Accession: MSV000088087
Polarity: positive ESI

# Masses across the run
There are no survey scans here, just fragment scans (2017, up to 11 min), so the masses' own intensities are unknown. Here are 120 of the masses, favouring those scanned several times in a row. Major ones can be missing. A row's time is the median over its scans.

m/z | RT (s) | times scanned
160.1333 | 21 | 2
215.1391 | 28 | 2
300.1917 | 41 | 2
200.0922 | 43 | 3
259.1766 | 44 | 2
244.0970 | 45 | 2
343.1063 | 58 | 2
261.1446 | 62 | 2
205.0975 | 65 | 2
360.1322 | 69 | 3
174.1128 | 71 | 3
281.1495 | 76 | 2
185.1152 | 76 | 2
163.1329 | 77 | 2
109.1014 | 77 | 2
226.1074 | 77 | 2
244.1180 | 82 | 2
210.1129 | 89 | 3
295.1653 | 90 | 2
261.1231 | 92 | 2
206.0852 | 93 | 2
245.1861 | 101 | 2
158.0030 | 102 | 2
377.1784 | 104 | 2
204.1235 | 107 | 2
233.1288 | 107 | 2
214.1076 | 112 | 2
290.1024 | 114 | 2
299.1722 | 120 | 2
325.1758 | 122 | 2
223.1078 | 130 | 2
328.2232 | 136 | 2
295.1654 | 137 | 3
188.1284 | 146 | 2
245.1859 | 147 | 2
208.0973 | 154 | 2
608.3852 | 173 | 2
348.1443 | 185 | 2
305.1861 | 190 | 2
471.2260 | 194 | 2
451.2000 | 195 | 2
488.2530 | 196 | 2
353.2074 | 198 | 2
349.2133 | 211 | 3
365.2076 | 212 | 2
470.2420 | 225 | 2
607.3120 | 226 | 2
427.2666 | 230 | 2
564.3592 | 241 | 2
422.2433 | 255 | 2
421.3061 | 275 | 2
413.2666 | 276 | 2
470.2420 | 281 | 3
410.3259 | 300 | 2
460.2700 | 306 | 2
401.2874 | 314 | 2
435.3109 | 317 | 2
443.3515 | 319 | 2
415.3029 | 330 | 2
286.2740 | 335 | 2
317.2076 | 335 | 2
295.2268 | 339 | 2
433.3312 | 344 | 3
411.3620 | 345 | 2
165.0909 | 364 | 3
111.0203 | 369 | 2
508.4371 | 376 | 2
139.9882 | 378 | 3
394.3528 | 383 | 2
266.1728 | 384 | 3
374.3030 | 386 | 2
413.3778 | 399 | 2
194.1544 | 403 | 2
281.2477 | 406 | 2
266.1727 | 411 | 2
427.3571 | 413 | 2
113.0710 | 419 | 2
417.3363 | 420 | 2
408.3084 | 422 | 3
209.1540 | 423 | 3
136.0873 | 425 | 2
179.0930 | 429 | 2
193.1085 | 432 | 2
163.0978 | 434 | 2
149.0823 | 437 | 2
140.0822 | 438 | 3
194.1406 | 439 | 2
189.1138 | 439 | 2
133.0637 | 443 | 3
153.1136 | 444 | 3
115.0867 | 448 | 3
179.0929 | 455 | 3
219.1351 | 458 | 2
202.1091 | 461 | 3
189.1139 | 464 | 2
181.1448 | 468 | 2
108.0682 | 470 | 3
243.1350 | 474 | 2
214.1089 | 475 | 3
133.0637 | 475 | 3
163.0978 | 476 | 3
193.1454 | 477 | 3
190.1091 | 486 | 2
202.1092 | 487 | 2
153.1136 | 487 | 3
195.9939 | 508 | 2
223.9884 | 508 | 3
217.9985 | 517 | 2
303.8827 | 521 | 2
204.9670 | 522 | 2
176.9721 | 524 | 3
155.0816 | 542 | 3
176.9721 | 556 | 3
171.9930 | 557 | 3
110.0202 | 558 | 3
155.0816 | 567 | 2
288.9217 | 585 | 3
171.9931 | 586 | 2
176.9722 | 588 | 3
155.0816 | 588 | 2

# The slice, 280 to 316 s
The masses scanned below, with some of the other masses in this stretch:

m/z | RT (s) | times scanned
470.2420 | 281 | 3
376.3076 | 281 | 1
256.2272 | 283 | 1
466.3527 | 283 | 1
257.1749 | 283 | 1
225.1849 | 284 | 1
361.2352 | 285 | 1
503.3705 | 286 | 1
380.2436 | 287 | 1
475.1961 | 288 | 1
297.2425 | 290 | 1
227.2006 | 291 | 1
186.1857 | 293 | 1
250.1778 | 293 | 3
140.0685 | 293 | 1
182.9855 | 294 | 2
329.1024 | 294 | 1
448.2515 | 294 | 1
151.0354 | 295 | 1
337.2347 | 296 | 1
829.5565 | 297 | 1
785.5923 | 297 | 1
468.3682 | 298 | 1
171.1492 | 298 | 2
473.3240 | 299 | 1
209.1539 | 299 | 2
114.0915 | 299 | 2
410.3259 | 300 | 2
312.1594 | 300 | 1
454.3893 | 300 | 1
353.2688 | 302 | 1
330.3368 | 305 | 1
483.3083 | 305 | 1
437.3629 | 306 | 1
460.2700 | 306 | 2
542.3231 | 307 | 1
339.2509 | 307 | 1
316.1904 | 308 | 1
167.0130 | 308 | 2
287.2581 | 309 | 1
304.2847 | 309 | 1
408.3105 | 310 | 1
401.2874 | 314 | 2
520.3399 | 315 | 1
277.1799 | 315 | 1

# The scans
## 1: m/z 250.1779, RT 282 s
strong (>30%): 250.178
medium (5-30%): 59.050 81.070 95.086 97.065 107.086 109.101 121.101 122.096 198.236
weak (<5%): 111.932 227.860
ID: Tentatively 13-aminotridec-8-enoic acid, NCCCCC=CCCCCCCC(=O)O or a related isomer (C13H25NO2, [M+Na]+). Class: Fatty Acyls. Another ion of the same compound would help confirm this.
Peaks:
- 59.050 C3H7O+ (C10H18NNaO lost)
- 81.070 C6H9+ (C7H16NNaO2 lost)
- 95.086 C7H11+ (C6H14NNaO2 lost)
- 97.065 C6H9O+ (C7H16NNaO lost)
- 107.086 C8H11+
- 109.101 C8H13+ (C5H12NNaO2 lost)
- 121.101 C9H13+
- 122.096 C8H12N+
- 250.178 precursor

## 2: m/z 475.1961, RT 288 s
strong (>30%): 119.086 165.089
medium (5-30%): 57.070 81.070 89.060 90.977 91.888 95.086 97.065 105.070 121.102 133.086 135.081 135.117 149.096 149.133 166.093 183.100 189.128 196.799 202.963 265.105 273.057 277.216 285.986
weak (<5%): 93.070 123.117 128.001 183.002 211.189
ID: Tentative composition C20H36NaO9S+. Another ion of the same compound would help confirm this.
Peaks:
- 57.070 C4H9+
- 81.070 C6H9+
- 89.060 C4H9O2+
- 93.070 C7H9+
- 95.086 C7H11+
- 97.065 C6H9O+
- 105.070 C8H9+
- 119.086 C9H11+
- 121.102 C9H13+
- 123.117 C9H15+
- 133.086 C6H13O3+
- 135.081 C9H11O+
- 135.117 C10H15+
- 149.096 C10H13O+
- 149.133 C11H17+
- 165.089 C8H14NaO2+
- 183.100 C8H16NaO3+
- 189.128 C13H17O+
- 202.963 C4H4NaO6S+
- 265.105 C12H18NaO5+
- 277.216 C18H29O2+

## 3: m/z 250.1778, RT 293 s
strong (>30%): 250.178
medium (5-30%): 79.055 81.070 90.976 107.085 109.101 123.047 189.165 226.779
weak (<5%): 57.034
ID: Tentatively 13-aminotridec-8-enoic acid, NCCCCC=CCCCCCCC(=O)O or a related isomer (C13H25NO2, [M+Na]+). Class: Fatty Acyls. Another ion of the same compound would help confirm this.
Peaks:
- 57.034 C3H5O+ (C10H20NNaO lost)
- 79.055 C6H7+
- 81.070 C6H9+ (C7H16NNaO2 lost)
- 107.085 C8H11+
- 109.101 C8H13+ (C5H12NNaO2 lost)
- 250.178 precursor

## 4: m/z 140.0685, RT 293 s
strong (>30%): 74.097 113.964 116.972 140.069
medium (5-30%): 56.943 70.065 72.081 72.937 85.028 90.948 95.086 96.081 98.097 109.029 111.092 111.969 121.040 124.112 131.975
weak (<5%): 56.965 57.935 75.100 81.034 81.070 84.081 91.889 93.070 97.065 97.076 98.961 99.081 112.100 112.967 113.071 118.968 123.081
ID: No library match. No confident formula. Small ions: 72.081 C4H10N+, 70.065 C4H8N+. Possible markers: 70.065 (proline immonium).

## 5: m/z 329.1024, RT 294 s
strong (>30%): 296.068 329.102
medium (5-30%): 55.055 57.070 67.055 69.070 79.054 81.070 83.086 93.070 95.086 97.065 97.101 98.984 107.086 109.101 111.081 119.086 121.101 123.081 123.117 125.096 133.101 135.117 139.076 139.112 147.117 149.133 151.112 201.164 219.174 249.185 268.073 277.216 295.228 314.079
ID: Likely formula C18H16O6 ([M+H]+, ion C18H17O6+).
Peaks:
- 55.055 C4H7+
- 57.070 C4H9+
- 67.055 C5H7+
- 69.070 C5H9+
- 79.054 C6H7+
- 81.070 C6H9+
- 83.086 C6H11+
- 93.070 C7H9+
- 95.086 C7H11+
- 97.065 C6H9O+
- 107.086 C8H11+
- 111.081 C7H11O+
- 119.086 C9H11+
- 123.081 C8H11O+
- 133.101 C10H13+ (C8H4O6 lost)
- 139.076 C8H11O2+ (C10H6O4 lost)
- 268.073 C16H12O4+•
- 296.068 C17H12O5+•
- 314.079 C17H14O6+•
- 329.102 precursor

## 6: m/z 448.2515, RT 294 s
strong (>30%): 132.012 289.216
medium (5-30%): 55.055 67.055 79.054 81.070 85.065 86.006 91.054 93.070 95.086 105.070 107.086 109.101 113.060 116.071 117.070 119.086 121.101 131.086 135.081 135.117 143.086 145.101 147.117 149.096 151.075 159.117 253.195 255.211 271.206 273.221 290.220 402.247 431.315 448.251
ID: Ion C25H38NO4S+; neutral C25H37NO4S, RDBE 8; structure open.
Peaks:
- 55.055 C4H7+
- 67.055 C5H7+
- 79.054 C6H7+
- 81.070 C6H9+
- 85.065 C5H9O+
- 86.006 C3H4NS+
- 91.054 C7H7+
- 93.070 C7H9+
- 95.086 C7H11+
- 105.070 C8H9+
- 107.086 C8H11+
- 109.101 C8H13+
- 113.060 C6H9O2+
- 116.071 C5H10NO2+
- 117.070 C9H9+
- 119.086 C9H11+
- 121.101 C9H13+
- 131.086 C10H11+
- 132.012 C4H6NO2S+
- 135.081 C9H11O+
- 135.117 C10H15+
- 143.086 C11H11+
- 145.101 C11H13+
- 147.117 C11H15+
- 149.096 C10H13O+
- 151.075 C9H11O2+
- 159.117 C12H15+
- 253.195 C19H25+ (C6H13NO4S lost)
- 255.211 C19H27+ (C6H11NO4S lost)
- 271.206 C19H27O+ (C6H11NO3S lost)
- 273.221 C19H29O+ (C6H9NO3S lost)
- 289.216 C19H29O2+ (C6H9NO2S lost)
- 402.247 C24H36NO2S+ (CH2O2 lost)
- 448.251 precursor

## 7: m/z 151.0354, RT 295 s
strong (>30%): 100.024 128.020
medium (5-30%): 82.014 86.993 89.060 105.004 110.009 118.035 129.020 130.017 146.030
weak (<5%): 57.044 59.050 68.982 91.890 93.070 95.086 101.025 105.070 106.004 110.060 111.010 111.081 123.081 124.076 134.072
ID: Likely magnesium adduct ion: MgC5H7N2O2+.

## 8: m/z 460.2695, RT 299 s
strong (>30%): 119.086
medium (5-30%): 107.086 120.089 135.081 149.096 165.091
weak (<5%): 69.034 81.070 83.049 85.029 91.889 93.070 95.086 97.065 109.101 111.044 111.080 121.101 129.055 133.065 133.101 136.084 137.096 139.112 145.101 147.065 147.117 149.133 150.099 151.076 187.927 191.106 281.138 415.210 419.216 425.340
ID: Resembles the [M+NH4]+ spectrum of Eplerenone (COC(=O)C1C=C2CC(=O)CCC2(C)C23OC2CC2(C)C(CCC24CCC(=O)O4)C13, m/z 432.2381); the precursor differs by +C2H4. (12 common, 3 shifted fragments) That gives C26H34O6 ([M+NH4]+). The formula is firmer than the structure.
Peaks:
- 69.034 C4H5O+
- 83.049 C5H7O+
- 85.029 C4H5O2+
- 97.065 C6H9O+
- 107.086 C8H11+
- 111.044 C6H7O2+
- 111.080 C7H11O+
- 119.086 C9H11+
- 129.055 C6H9O3+
- 133.065 C9H9O+
- 133.101 C10H13+
- 135.081 C9H11O+
- 137.096 C9H13O+
- 147.065 C6H11O4+
- 147.117 C11H15+
- 281.138 C15H21O5+ (C11H17NO lost)

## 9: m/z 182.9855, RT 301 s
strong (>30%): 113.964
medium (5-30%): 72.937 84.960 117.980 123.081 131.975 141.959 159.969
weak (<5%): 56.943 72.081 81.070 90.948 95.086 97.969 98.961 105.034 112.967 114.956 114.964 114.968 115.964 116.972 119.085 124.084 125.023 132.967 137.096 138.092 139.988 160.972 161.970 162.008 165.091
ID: Reads as inorganic or metal-containing ion.

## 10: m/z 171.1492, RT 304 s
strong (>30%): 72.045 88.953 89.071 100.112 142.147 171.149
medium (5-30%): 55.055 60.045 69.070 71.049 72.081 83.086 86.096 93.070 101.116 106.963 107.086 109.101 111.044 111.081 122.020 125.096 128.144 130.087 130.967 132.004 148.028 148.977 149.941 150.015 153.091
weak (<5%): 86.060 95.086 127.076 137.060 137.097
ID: Likely formula C9H18N2O ([M+H]+, ion C9H19N2O+).
Peaks:
- 55.055 C4H7+ (C5H12N2O lost)
- 60.045 C2H6NO+ (C7H13N lost)
- 69.070 C5H9+ (C4H10N2O lost)
- 71.049 C4H7O+ (C5H12N2 lost)
- 72.045 C3H6NO+ (C6H13N lost)
- 72.081 C4H10N+ (C5H9NO lost)
- 83.086 C6H11+ (C3H8N2O lost)
- 86.060 C4H8NO+ (C5H11N lost)
- 86.096 C5H12N+ (C4H7NO lost)
- 89.071 C3H9N2O+ (C6H10 lost)
- 93.070 C7H9+
- 95.086 C7H11+ (C2H8N2O lost)
- 100.112 C6H14N+ (C3H5NO lost)
- 107.086 C8H11+
- 109.101 C8H13+ (CH6N2O lost)
- 111.081 C7H11O+ (C2H8N2 lost)
- 125.096 C8H13O+ (CH6N2 lost)
- 128.144 C8H18N+ (HNCO lost)
- 171.149 precursor

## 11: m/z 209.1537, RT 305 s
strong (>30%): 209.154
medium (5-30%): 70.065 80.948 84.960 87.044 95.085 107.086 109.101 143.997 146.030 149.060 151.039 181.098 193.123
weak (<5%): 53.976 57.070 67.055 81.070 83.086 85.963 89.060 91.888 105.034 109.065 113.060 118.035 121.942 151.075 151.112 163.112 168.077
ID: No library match. No confident formula. Precursor loses C2H6O to 163.112. Small ions: 163.112 C11H15O+, 151.112 C10H15O+, 113.060 C6H9O2+, 109.101 C8H13+, 109.065 C7H9O+, 107.086 C8H11+, 95.085 C7H11+, 89.060 C4H9O2+, 87.044 C4H7O2+, 83.086 C6H11+, 81.070 C6H9+, 67.055 C5H7+, 57.070 C4H9+. Possible markers: 89.060 (polyethylene glycol unit).

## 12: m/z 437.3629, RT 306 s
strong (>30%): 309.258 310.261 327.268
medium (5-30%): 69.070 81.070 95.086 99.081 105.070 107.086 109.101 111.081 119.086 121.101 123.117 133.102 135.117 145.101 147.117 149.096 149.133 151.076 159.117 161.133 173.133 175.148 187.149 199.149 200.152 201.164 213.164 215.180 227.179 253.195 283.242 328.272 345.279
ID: Likely formula C27H48O4 ([M+H]+, ion C27H49O4+). Some main peaks are unassigned, so the spectrum may be mixed.

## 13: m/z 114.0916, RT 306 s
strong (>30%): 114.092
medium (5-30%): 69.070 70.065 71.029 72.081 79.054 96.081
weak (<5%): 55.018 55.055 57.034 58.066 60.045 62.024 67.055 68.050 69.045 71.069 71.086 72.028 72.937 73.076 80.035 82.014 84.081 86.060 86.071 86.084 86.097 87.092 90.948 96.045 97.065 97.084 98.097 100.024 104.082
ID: Likely formula C6H11NO ([M+H]+, ion C6H12NO+).
Peaks:
- 55.055 C4H7+ (C2H5NO lost)
- 58.066 C3H8N+ (C3H4O lost)
- 68.050 C4H6N+ (C2H6O lost)
- 69.070 C5H9+ (CH3NO lost)
- 70.065 C4H8N+ (C2H4O lost)
- 72.081 C4H10N+ (C2H2O lost)
- 79.054 C6H7+ (H2O + NH3 lost)
- 86.060 C4H8NO+ (C2H4 lost)
- 96.081 C6H10N+ (H2O lost)
- 97.065 C6H9O+ (NH3 lost)
- 114.092 precursor

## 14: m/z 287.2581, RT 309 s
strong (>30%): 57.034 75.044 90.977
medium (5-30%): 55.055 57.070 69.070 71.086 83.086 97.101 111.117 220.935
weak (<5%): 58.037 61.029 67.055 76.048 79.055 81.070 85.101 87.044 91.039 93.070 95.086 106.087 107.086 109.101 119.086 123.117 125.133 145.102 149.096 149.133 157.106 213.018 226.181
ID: Likely formula C17H34O3 ([M+H]+, ion C17H35O3+).
Peaks:
- 55.055 C4H7+
- 57.034 C3H5O+
- 57.070 C4H9+
- 69.070 C5H9+
- 71.086 C5H11+
- 75.044 C3H7O2+
- 81.070 C6H9+
- 83.086 C6H11+
- 97.101 C7H13+ (C10H22O3 lost)
- 111.117 C8H15+ (C9H20O3 lost)

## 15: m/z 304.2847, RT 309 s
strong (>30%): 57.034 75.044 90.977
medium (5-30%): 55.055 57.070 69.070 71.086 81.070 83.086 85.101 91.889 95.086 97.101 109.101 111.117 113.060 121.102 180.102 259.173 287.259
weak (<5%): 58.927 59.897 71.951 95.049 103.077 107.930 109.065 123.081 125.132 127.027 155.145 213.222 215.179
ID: Comes out with scan 14, and together they fit one molecule, C17H34O3, as [M+H]+ there and [M+NH4]+ here. The ion is then C17H38NO3+.
Peaks:
- 55.055 C4H7+
- 57.034 C3H5O+
- 57.070 C4H9+
- 69.070 C5H9+
- 71.086 C5H11+
- 75.044 C3H7O2+
- 81.070 C6H9+
- 83.086 C6H11+
- 85.101 C6H13+
- 95.086 C7H11+
- 97.101 C7H13+
- 109.065 C7H9O+
- 109.101 C8H13+
- 111.117 C8H15+
- 113.060 C6H9O2+
- 121.102 C9H13+
- 125.132 C9H17+
- 213.222 C14H29O+ (C3H9NO2 lost)
- 287.259 C17H35O3+ (NH3 lost)

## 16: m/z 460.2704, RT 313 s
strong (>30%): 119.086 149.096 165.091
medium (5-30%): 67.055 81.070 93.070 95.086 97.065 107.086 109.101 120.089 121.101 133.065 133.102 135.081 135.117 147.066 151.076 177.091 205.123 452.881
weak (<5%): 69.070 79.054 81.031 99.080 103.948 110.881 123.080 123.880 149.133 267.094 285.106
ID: Tentative composition C26H38NO6+. This scan alone may not settle the call.
Peaks:
- 67.055 C5H7+
- 69.070 C5H9+
- 79.054 C6H7+
- 81.070 C6H9+
- 93.070 C7H9+
- 95.086 C7H11+
- 97.065 C6H9O+
- 99.080 C6H11O+
- 107.086 C8H11+
- 109.101 C8H13+
- 119.086 C9H11+
- 121.101 C9H13+
- 123.080 C8H11O+
- 133.065 C9H9O+
- 133.102 C10H13+
- 135.081 C9H11O+
- 135.117 C10H15+
- 147.066 C6H11O4+
- 149.096 C10H13O+
- 149.133 C11H17+
- 151.076 C9H11O2+
- 165.091 C10H13O2+
- 177.091 C11H13O2+
- 205.123 C13H17O2+

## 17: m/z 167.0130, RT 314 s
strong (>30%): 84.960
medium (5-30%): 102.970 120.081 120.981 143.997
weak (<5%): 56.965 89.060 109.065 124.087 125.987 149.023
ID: Reads as inorganic or metal-containing ion.

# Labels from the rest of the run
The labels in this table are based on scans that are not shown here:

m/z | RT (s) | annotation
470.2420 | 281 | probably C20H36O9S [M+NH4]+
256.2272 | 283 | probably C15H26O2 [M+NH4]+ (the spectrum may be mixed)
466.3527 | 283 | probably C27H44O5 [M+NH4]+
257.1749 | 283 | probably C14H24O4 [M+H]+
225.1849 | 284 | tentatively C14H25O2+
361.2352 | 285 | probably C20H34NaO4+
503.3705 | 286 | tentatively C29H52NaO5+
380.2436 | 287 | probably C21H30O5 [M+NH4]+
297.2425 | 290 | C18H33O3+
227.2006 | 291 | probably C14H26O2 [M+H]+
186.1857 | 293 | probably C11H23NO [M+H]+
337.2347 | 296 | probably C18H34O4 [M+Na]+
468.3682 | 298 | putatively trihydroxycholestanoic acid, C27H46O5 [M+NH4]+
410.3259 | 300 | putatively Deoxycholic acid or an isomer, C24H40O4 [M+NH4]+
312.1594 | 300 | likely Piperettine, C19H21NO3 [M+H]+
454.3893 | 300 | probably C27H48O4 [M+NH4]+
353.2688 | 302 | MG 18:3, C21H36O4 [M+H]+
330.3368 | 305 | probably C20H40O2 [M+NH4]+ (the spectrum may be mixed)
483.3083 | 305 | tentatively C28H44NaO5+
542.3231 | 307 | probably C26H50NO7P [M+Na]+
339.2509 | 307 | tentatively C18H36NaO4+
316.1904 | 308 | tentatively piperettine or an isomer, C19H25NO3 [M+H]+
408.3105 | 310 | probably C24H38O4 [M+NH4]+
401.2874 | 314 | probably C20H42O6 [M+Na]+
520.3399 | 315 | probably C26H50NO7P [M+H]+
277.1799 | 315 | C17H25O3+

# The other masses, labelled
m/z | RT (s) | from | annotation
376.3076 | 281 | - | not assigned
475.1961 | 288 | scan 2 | tentatively C20H36NaO9S+
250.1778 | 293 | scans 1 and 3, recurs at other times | tentatively 13-aminotridec-8-enoic acid or an isomer, C13H25NO2 [M+Na]+ (perhaps background, or a peak's tail)
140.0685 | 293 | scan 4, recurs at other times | not assigned (perhaps background, or a peak's tail)
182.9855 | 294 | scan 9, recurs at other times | probably an inorganic or metal-containing ion (perhaps background, or a peak's tail)
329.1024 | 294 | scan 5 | probably C18H16O6 [M+H]+
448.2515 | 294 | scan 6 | C25H38NO4S+
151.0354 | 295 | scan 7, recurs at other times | probably a magnesium adduct ion (perhaps background, or a peak's tail)
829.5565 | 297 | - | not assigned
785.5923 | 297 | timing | probably [2M+H]+ of the molecule that gives 410.3259 (putatively Deoxycholic acid or an isomer)
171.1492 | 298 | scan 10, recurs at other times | probably C9H18N2O [M+H]+ (perhaps background, or a peak's tail)
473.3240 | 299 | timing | probably [M+Na]+ of the molecule that gives 468.3682 (putatively trihydroxycholestanoic acid)
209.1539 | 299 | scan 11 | not assigned
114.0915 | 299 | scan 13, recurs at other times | probably C6H11NO [M+H]+ (perhaps background, or a peak's tail)
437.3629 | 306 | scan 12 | probably C27H48O4 [M+H]+ (the spectrum may be mixed)
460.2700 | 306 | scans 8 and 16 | probably C26H34O6 [M+NH4]+
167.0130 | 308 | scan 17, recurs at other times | probably an inorganic or metal-containing ion (perhaps background, or a peak's tail)
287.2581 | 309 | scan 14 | probably C17H34O3 [M+H]+
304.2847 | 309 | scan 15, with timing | probably [M+NH4]+ of the molecule that gives 287.2581 (C17H34O3)

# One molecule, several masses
- At 298 s, 2 masses probably come from one molecule, putatively trihydroxycholestanoic acid (C27H46O5): 468.3682 [M+NH4]+ and 473.3240 [M+Na]+.
- At 300 s, 2 masses probably come from one molecule, putatively Deoxycholic acid or an isomer (C24H40O4): 410.3259 [M+NH4]+ and 785.5923 [2M+H]+.
- At 309 s, 2 masses probably come from one molecule, C17H34O3: 287.2581 [M+H]+ and 304.2847 [M+NH4]+.